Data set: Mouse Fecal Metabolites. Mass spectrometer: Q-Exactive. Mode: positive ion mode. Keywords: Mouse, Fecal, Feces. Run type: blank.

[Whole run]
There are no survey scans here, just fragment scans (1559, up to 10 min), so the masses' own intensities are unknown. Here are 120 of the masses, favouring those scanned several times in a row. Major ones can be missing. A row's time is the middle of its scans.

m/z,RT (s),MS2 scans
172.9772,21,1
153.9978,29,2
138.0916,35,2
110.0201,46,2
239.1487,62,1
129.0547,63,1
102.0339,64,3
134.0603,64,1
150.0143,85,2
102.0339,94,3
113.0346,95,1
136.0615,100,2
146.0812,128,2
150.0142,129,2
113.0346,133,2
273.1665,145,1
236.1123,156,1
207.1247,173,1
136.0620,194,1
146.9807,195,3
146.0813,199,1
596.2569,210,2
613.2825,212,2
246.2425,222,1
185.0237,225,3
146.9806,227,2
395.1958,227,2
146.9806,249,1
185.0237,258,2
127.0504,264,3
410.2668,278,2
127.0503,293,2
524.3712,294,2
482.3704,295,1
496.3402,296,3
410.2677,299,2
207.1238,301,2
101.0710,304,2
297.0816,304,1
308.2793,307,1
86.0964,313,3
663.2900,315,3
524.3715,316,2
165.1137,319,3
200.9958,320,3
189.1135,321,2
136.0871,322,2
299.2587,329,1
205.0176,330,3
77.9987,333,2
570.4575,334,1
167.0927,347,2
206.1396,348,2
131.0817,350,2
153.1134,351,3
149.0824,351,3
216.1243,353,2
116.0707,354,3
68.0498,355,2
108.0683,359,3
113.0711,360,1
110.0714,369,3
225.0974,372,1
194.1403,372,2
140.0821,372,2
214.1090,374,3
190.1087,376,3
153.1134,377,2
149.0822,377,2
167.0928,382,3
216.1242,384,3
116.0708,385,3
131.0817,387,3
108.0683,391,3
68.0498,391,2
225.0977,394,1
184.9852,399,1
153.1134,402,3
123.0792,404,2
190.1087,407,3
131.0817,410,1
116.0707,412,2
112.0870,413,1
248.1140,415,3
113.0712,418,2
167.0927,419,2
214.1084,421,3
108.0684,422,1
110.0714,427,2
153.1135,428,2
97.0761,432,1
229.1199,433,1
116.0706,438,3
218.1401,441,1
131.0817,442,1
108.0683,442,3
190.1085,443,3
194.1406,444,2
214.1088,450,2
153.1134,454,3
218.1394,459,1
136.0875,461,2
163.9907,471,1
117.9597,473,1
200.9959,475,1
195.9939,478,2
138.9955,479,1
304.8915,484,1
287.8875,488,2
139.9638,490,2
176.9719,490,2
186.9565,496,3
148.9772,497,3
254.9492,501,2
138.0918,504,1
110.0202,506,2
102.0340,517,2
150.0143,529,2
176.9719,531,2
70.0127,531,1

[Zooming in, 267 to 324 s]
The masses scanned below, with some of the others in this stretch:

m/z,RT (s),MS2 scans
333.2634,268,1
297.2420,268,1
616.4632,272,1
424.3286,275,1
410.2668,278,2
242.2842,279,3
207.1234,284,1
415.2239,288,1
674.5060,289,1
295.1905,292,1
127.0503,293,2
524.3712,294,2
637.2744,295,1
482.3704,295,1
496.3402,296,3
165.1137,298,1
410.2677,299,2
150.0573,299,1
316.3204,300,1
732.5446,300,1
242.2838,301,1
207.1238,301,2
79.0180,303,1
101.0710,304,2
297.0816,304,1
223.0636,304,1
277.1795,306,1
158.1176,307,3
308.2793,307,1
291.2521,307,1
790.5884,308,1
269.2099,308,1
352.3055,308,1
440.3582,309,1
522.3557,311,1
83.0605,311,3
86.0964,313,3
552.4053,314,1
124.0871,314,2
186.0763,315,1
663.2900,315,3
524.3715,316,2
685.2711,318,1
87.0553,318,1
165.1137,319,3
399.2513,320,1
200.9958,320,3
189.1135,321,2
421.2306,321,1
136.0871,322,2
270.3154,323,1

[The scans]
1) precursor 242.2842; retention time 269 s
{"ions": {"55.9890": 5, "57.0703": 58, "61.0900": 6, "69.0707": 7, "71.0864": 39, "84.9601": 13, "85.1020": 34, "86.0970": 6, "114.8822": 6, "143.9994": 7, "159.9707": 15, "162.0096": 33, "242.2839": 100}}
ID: Composition C16H36N+; not identified further. Class: Organonitrogen compounds.
Assigned peaks: 242.2839 C16H36N+ precursor; 86.0970 C5H12N+; 85.1020 C6H13+; 71.0864 C5H11+; 69.0707 C5H9+; 57.0703 C4H9+

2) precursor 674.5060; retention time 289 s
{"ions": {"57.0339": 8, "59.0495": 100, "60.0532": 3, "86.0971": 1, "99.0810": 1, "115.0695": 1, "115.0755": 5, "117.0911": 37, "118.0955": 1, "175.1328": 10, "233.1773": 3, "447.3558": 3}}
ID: C33H68O12, seen as [M+NH4]+; assigned to PPG (11), CC(O)COC(C)COC(C)COC(C)COC(C)COC(C)COC(C)COC(C)COC(C)COC(C)COC(C)CO. Class: Organooxygen compounds.
Chance of each structure for C33H68O12 [M+NH4]+: PPG (11), CC(O)COC(C)COC(C)COC(C)COC(C)COC(C)COC(C)COC(C)COC(C)COC(C)COC(C)CO (94%); other (6%)
Assigned peaks: 175.1328 C9H19O3+; 117.0911 C6H13O2+; 115.0755 C6H11O2+; 59.0495 C3H7O+; 57.0339 C3H5O+

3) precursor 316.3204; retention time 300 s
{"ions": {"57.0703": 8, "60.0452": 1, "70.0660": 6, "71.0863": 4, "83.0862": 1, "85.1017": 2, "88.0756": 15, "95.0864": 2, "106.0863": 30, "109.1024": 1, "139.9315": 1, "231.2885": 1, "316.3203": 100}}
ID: Composition C19H42NO2+; not identified further.
Assigned peaks: 316.3203 C19H42NO2+ precursor; 109.1024 C8H13+; 95.0864 C7H11+; 85.1017 C6H13+; 83.0862 C6H11+; 71.0863 C5H11+; 57.0703 C4H9+

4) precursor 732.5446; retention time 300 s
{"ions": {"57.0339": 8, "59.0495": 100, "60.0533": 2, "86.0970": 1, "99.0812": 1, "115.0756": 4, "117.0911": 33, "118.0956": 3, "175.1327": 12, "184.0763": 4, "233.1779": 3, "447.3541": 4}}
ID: C36H74O13, seen as [M+NH4]+; assigned to PPG (12), CC(O)COC(C)COC(C)COC(C)COC(C)COC(C)COC(C)COC(C)COC(C)COC(C)COC(C)COC(C)CO. Class: Organooxygen compounds.
Chance of each structure for C36H74O13 [M+NH4]+: PPG (12), CC(O)COC(C)COC(C)COC(C)COC(C)COC(C)COC(C)COC(C)COC(C)COC(C)COC(C)COC(C)CO (95%); other (5%)
Assigned peaks: 175.1327 C9H19O3+; 117.0911 C6H13O2+; 115.0756 C6H11O2+; 59.0495 C3H7O+; 57.0339 C3H5O+

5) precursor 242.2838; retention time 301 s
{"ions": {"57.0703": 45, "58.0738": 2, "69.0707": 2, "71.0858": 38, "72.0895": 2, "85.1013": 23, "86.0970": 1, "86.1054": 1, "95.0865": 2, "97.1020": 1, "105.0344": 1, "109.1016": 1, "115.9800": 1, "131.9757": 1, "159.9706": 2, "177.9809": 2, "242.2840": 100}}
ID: Composition C16H36N+; not identified further. Class: Organonitrogen compounds.
Assigned peaks: 242.2840 C16H36N+ precursor; 85.1013 C6H13+; 71.0858 C5H11+; 57.0703 C4H9+

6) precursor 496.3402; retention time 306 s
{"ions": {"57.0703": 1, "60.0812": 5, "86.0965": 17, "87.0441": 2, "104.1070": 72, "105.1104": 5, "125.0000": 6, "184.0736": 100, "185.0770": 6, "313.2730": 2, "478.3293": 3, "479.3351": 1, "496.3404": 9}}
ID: lysophosphatidylcholine; LPC 16:0; C24H50NO7P; [M+H]+.
Assigned peaks: 496.3404 C24H51NO7P+ precursor; 184.0736 C5H15NO4P+; 125.0000 C2H6O4P+; 104.1070 C5H14NO+; 86.0965 C5H12N+; 60.0812 C3H10N+

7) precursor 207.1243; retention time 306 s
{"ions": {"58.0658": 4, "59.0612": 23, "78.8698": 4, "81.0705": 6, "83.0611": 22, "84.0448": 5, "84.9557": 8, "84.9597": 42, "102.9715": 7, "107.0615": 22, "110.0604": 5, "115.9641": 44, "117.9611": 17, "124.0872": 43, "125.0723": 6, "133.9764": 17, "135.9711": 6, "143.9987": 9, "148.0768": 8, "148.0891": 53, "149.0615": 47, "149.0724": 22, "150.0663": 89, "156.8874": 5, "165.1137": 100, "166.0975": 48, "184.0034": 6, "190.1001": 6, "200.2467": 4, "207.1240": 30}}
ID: Composition C10H15N4O+; not identified further.
Assigned peaks: 207.1240 C10H15N4O+ precursor; 166.0975 C8H12N3O+; 165.1137 C8H13N4+; 150.0663 C7H8N3O+; 149.0724 C8H9N2O+; 148.0768 C9H10NO+; 125.0723 C6H9N2O+; 124.0872 C6H10N3+; 110.0604 C6H8NO+; 107.0615 C6H7N2+; 84.0448 C4H6NO+; 83.0611 C4H7N2+; 81.0705 C6H9+; 59.0612 C2H7N2+; 58.0658 C3H8N+

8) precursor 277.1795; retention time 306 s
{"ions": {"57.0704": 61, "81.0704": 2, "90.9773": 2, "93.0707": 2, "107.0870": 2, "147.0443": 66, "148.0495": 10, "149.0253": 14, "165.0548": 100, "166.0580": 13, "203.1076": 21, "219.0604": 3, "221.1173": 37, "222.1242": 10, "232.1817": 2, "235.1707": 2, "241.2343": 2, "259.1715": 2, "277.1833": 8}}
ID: Composition C17H25O3+; not identified further. Class: Cinnamic acids and derivatives.
Assigned peaks: 277.1833 C17H25O3+ precursor; 221.1173 C13H17O3+; 203.1076 C13H15O2+; 165.0548 C9H9O3+; 147.0443 C9H7O2+; 57.0704 C4H9+

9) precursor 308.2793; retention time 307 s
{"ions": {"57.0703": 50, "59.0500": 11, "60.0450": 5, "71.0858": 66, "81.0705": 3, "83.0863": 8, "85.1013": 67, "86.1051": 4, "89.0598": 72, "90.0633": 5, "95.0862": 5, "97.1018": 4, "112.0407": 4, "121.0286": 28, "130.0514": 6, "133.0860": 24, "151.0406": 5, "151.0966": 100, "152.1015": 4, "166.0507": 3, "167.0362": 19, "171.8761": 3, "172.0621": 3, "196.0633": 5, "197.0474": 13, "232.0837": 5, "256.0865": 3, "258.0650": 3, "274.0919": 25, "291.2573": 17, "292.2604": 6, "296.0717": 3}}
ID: C16H38NO4+; most likely C16H34O4 as [M+NH4]+. No structure assigned.
Chance of each structure for C16H34O4 [M+NH4]+: 2-[2-(2-decoxyethoxy)ethoxy]ethanol, CCCCCCCCCCOCCOCCOCCO (49%); 2-[2-[2-(8-methylnonoxy)ethoxy]ethoxy]ethanol, CC(C)CCCCCCCOCCOCCOCCO (14%); 2-[2-[2-(3-methylnonoxy)ethoxy]ethoxy]ethanol, CCCCCCC(C)CCOCCOCCOCCO (6%); 2-[2-[2-(7-methylnonoxy)ethoxy]ethoxy]ethanol, CCC(C)CCCCCCOCCOCCOCCO (4%); other (27%)
Assigned peaks: 151.0966 C6H15O4+; 97.1018 C7H13+; 95.0862 C7H11+; 85.1013 C6H13+; 83.0863 C6H11+; 71.0858 C5H11+; 59.0500 C3H7O+; 57.0703 C4H9+

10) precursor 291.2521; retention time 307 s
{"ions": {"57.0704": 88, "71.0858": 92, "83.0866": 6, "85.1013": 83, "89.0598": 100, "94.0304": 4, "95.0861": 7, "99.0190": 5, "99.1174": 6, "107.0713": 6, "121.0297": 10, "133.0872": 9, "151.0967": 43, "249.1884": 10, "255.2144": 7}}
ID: Elutes with scan 9, and the two masses fit one molecule, C16H34O4, as [M+NH4]+ there and [M+H]+ here. [M+H]+ of C16H34O4; a weak lead is 2-[2-(2-decoxyethoxy)ethoxy]ethanol, CCCCCCCCCCOCCOCCOCCO or something close to it. Class: Organooxygen compounds.
Assigned peaks: 151.0967 C6H15O4+; 107.0713 C4H11O3+; 99.1174 C7H15+; 95.0861 C7H11+; 85.1013 C6H13+; 83.0866 C6H11+; 71.0858 C5H11+; 57.0704 C4H9+

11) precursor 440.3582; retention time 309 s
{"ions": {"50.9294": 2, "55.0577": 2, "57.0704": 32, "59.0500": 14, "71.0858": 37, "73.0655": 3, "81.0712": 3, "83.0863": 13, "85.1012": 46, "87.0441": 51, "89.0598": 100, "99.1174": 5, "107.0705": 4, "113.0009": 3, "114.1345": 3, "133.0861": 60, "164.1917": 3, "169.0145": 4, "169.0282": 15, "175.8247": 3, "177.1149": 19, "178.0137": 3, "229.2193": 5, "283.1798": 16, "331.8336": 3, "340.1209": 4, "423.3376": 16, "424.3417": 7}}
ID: C22H50NO7+; most likely C22H46O7 as [M+NH4]+. No structure assigned. Class: Organooxygen compounds.
Chance of each structure for C22H46O7 [M+NH4]+: CCCCCCCCCCOCCOCCOCCOCCOCCOCCO (44%); CC(C)CCCCCCCOCCOCCOCCOCCOCCOCCO (7%); other (49%)
Assigned peaks: 133.0861 C6H13O3+; 99.1174 C7H15+; 89.0598 C4H9O2+; 87.0441 C4H7O2+; 85.1012 C6H13+; 83.0863 C6H11+; 71.0858 C5H11+; 59.0500 C3H7O+; 57.0704 C4H9+

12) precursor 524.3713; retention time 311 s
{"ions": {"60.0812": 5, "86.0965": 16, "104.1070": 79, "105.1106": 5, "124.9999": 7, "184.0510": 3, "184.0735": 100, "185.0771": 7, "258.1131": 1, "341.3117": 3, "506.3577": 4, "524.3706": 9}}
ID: Lipid: LPC 18:0 (C26H54NO7P, [M+H]+).
Assigned peaks: 524.3706 C26H55NO7P+ precursor; 506.3577 C26H53NO6P+; 184.0735 C5H15NO4P+; 124.9999 C2H6O4P+; 104.1070 C5H14NO+; 86.0965 C5H12N+; 60.0812 C3H10N+

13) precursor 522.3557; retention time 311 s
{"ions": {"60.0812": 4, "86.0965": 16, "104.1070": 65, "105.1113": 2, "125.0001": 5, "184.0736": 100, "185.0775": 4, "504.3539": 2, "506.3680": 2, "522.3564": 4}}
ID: Level 3: LPC 18:1 | C26H52NO7P | [M+H]+.
Assigned peaks: 522.3564 C26H53NO7P+ precursor; 184.0736 C5H15NO4P+; 125.0001 C2H6O4P+; 104.1070 C5H14NO+; 86.0965 C5H12N+; 60.0812 C3H10N+

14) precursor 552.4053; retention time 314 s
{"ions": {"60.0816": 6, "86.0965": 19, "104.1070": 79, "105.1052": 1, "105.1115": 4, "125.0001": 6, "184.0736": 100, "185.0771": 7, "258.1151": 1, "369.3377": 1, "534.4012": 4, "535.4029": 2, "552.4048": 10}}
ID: Lipid: LPC 20:0 (C28H58NO7P, [M+H]+).
Assigned peaks: 552.4048 C28H59NO7P+ precursor; 184.0736 C5H15NO4P+; 125.0001 C2H6O4P+; 104.1070 C5H14NO+; 86.0965 C5H12N+; 60.0816 C3H10N+

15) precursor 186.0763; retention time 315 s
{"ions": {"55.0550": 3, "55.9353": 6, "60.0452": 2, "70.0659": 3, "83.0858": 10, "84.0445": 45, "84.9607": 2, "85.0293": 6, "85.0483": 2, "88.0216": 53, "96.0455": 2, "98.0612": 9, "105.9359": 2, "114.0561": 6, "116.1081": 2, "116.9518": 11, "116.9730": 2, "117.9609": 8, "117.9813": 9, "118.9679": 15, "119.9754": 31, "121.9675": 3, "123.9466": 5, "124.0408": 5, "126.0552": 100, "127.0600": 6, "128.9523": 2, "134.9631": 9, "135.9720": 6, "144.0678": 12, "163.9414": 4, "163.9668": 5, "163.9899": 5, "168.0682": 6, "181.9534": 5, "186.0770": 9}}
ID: Composition C8H12NO4+; not identified further.
Assigned peaks: 186.0770 C8H12NO4+ precursor; 126.0552 C6H8NO2+; 124.0408 C6H6NO2+; 114.0561 C5H8NO2+; 98.0612 C5H8NO+; 85.0293 C4H5O2+; 84.0445 C4H6NO+; 83.0858 C6H11+

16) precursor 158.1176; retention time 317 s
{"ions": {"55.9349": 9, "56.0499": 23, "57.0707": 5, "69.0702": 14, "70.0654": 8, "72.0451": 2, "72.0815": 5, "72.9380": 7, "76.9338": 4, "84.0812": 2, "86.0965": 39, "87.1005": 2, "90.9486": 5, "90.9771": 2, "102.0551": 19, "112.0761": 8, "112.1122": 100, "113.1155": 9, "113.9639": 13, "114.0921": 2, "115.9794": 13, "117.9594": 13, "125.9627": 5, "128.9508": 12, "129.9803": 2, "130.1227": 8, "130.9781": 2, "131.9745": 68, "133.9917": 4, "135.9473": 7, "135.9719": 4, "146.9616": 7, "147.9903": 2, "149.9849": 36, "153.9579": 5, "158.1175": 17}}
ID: Composition C8H16NO2+; not identified further.
Assigned peaks: 158.1175 C8H16NO2+ precursor; 130.1227 C7H16NO+; 112.1122 C7H14N+; 112.0761 C6H10NO+; 102.0551 C4H8NO2+; 86.0965 C5H12N+; 72.0815 C4H10N+; 70.0654 C4H8N+; 69.0702 C5H9+; 57.0707 C4H9+; 56.0499 C3H6N+

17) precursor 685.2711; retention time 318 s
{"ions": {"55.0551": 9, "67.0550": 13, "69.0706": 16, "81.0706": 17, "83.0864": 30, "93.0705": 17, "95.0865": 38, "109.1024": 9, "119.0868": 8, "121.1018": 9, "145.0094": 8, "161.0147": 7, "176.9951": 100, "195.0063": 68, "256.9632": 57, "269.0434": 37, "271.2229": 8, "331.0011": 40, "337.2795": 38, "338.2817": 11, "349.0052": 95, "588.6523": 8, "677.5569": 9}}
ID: Low-mass fragments fit 121.1018 C9H13+, 119.0868 C9H11+, 109.1024 C8H13+, 95.0865 C7H11+, 93.0705 C7H9+, 83.0864 C6H11+, 81.0706 C6H9+, 69.0706 C5H9+, 67.0550 C5H7+, 55.0551 C4H7+. No formula scored well. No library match.

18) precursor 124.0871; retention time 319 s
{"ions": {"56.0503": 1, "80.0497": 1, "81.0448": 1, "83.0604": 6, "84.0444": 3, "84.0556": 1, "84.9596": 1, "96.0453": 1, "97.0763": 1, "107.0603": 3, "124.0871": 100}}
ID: Composition C6H10N3+; not identified further. Class: Diazines.
Assigned peaks: 124.0871 C6H10N3+ precursor; 107.0603 C6H7N2+; 97.0763 C5H9N2+; 84.0556 C3H6N3+; 83.0604 C4H7N2+; 81.0448 C4H5N2+; 80.0497 C5H6N+; 56.0503 C3H6N+

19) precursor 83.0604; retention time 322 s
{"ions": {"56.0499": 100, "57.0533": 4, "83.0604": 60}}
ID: C4H7N2+; most likely C4H6N2 as [M+H]+. No structure assigned.
Chance of each structure for C4H6N2 [M+H]+: Fomepizole, Cc1cn[nH]c1 (39%); 4-methylimidazole, Cc1cnc[nH]1 (9%); other (52%)
Assigned peaks: 83.0604 C4H7N2+ precursor; 56.0499 C3H6N+

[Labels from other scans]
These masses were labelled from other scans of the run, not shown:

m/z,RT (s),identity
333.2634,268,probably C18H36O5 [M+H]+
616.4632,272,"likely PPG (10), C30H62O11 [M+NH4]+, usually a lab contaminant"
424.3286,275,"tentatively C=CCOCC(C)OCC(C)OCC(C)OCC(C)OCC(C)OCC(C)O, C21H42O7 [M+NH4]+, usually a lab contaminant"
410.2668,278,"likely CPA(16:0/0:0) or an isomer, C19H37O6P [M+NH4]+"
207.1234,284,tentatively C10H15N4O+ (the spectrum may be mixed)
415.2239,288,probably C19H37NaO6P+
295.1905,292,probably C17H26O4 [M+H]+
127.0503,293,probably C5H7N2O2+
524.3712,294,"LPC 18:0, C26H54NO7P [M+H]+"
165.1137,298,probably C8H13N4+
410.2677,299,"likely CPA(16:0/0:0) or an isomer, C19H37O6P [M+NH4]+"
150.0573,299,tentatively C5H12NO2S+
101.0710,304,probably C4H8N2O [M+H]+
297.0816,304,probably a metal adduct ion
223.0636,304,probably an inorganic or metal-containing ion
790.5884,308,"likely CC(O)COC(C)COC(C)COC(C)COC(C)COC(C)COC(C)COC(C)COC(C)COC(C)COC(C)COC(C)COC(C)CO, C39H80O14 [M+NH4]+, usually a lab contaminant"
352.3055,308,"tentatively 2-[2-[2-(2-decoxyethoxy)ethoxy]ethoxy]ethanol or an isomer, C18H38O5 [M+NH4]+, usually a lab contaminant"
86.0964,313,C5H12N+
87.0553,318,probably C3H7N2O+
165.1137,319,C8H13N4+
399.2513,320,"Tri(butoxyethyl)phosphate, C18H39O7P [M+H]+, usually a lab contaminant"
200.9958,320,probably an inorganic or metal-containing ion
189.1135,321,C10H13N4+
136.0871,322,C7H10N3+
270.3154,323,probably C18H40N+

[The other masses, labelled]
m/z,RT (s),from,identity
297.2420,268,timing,probably [M+H-2H2O]+ of the molecule that gives 333.2634 (C18H36O5)
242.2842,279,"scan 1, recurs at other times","C16H36N+ (perhaps background, or a peak's tail)"
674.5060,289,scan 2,"PPG (11), C33H68O12 [M+NH4]+, usually a lab contaminant"
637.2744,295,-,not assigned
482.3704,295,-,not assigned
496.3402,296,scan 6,"LPC 16:0, C24H50NO7P [M+H]+"
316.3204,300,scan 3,C19H42NO2+
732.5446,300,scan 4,"PPG (12), C36H74O13 [M+NH4]+, usually a lab contaminant"
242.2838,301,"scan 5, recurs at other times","C16H36N+ (perhaps background, or a peak's tail)"
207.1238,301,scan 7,C10H15N4O+
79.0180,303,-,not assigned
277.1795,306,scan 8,C17H25O3+
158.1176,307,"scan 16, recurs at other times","C8H16NO2+ (perhaps background, or a peak's tail)"
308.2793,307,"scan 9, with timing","probably [M+NH4]+ of the molecule that gives 291.2521 (tentatively 2-[2-(2-decoxyethoxy)ethoxy]ethanol or an isomer), usually a lab contaminant"
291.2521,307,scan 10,"tentatively 2-[2-(2-decoxyethoxy)ethoxy]ethanol or an isomer, C16H34O4 [M+H]+, usually a lab contaminant"
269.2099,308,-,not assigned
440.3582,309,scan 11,probably C22H46O7 [M+NH4]+
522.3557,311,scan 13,"LPC 18:1, C26H52NO7P [M+H]+"
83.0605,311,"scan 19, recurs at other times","probably C4H6N2 [M+H]+ (perhaps background, or a peak's tail)"
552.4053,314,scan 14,"LPC 20:0, C28H58NO7P [M+H]+"
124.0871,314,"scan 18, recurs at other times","C6H10N3+ (perhaps background, or a peak's tail)"
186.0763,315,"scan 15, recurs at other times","C8H12NO4+ (perhaps background, or a peak's tail)"
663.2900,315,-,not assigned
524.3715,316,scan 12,"LPC 18:0, C26H54NO7P [M+H]+"
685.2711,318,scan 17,not assigned
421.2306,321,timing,"probably [M+Na]+ of the molecule that gives 399.2513 (Tri(butoxyethyl)phosphate), usually a lab contaminant"

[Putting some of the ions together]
- At 268 s, 2 masses probably come from one molecule, C18H36O5: 333.2634 [M+H]+ and 297.2420 [M+H-2H2O]+.
- At 307 s, 2 masses probably come from one molecule, tentatively 2-[2-(2-decoxyethoxy)ethoxy]ethanol or an isomer (C16H34O4), usually a lab contaminant: 291.2521 [M+H]+ and 308.2793 [M+NH4]+.
- At 320 s, 2 masses probably come from one molecule, Tri(butoxyethyl)phosphate (C18H39O7P), usually a lab contaminant: 399.2513 [M+H]+ and 421.2306 [M+Na]+.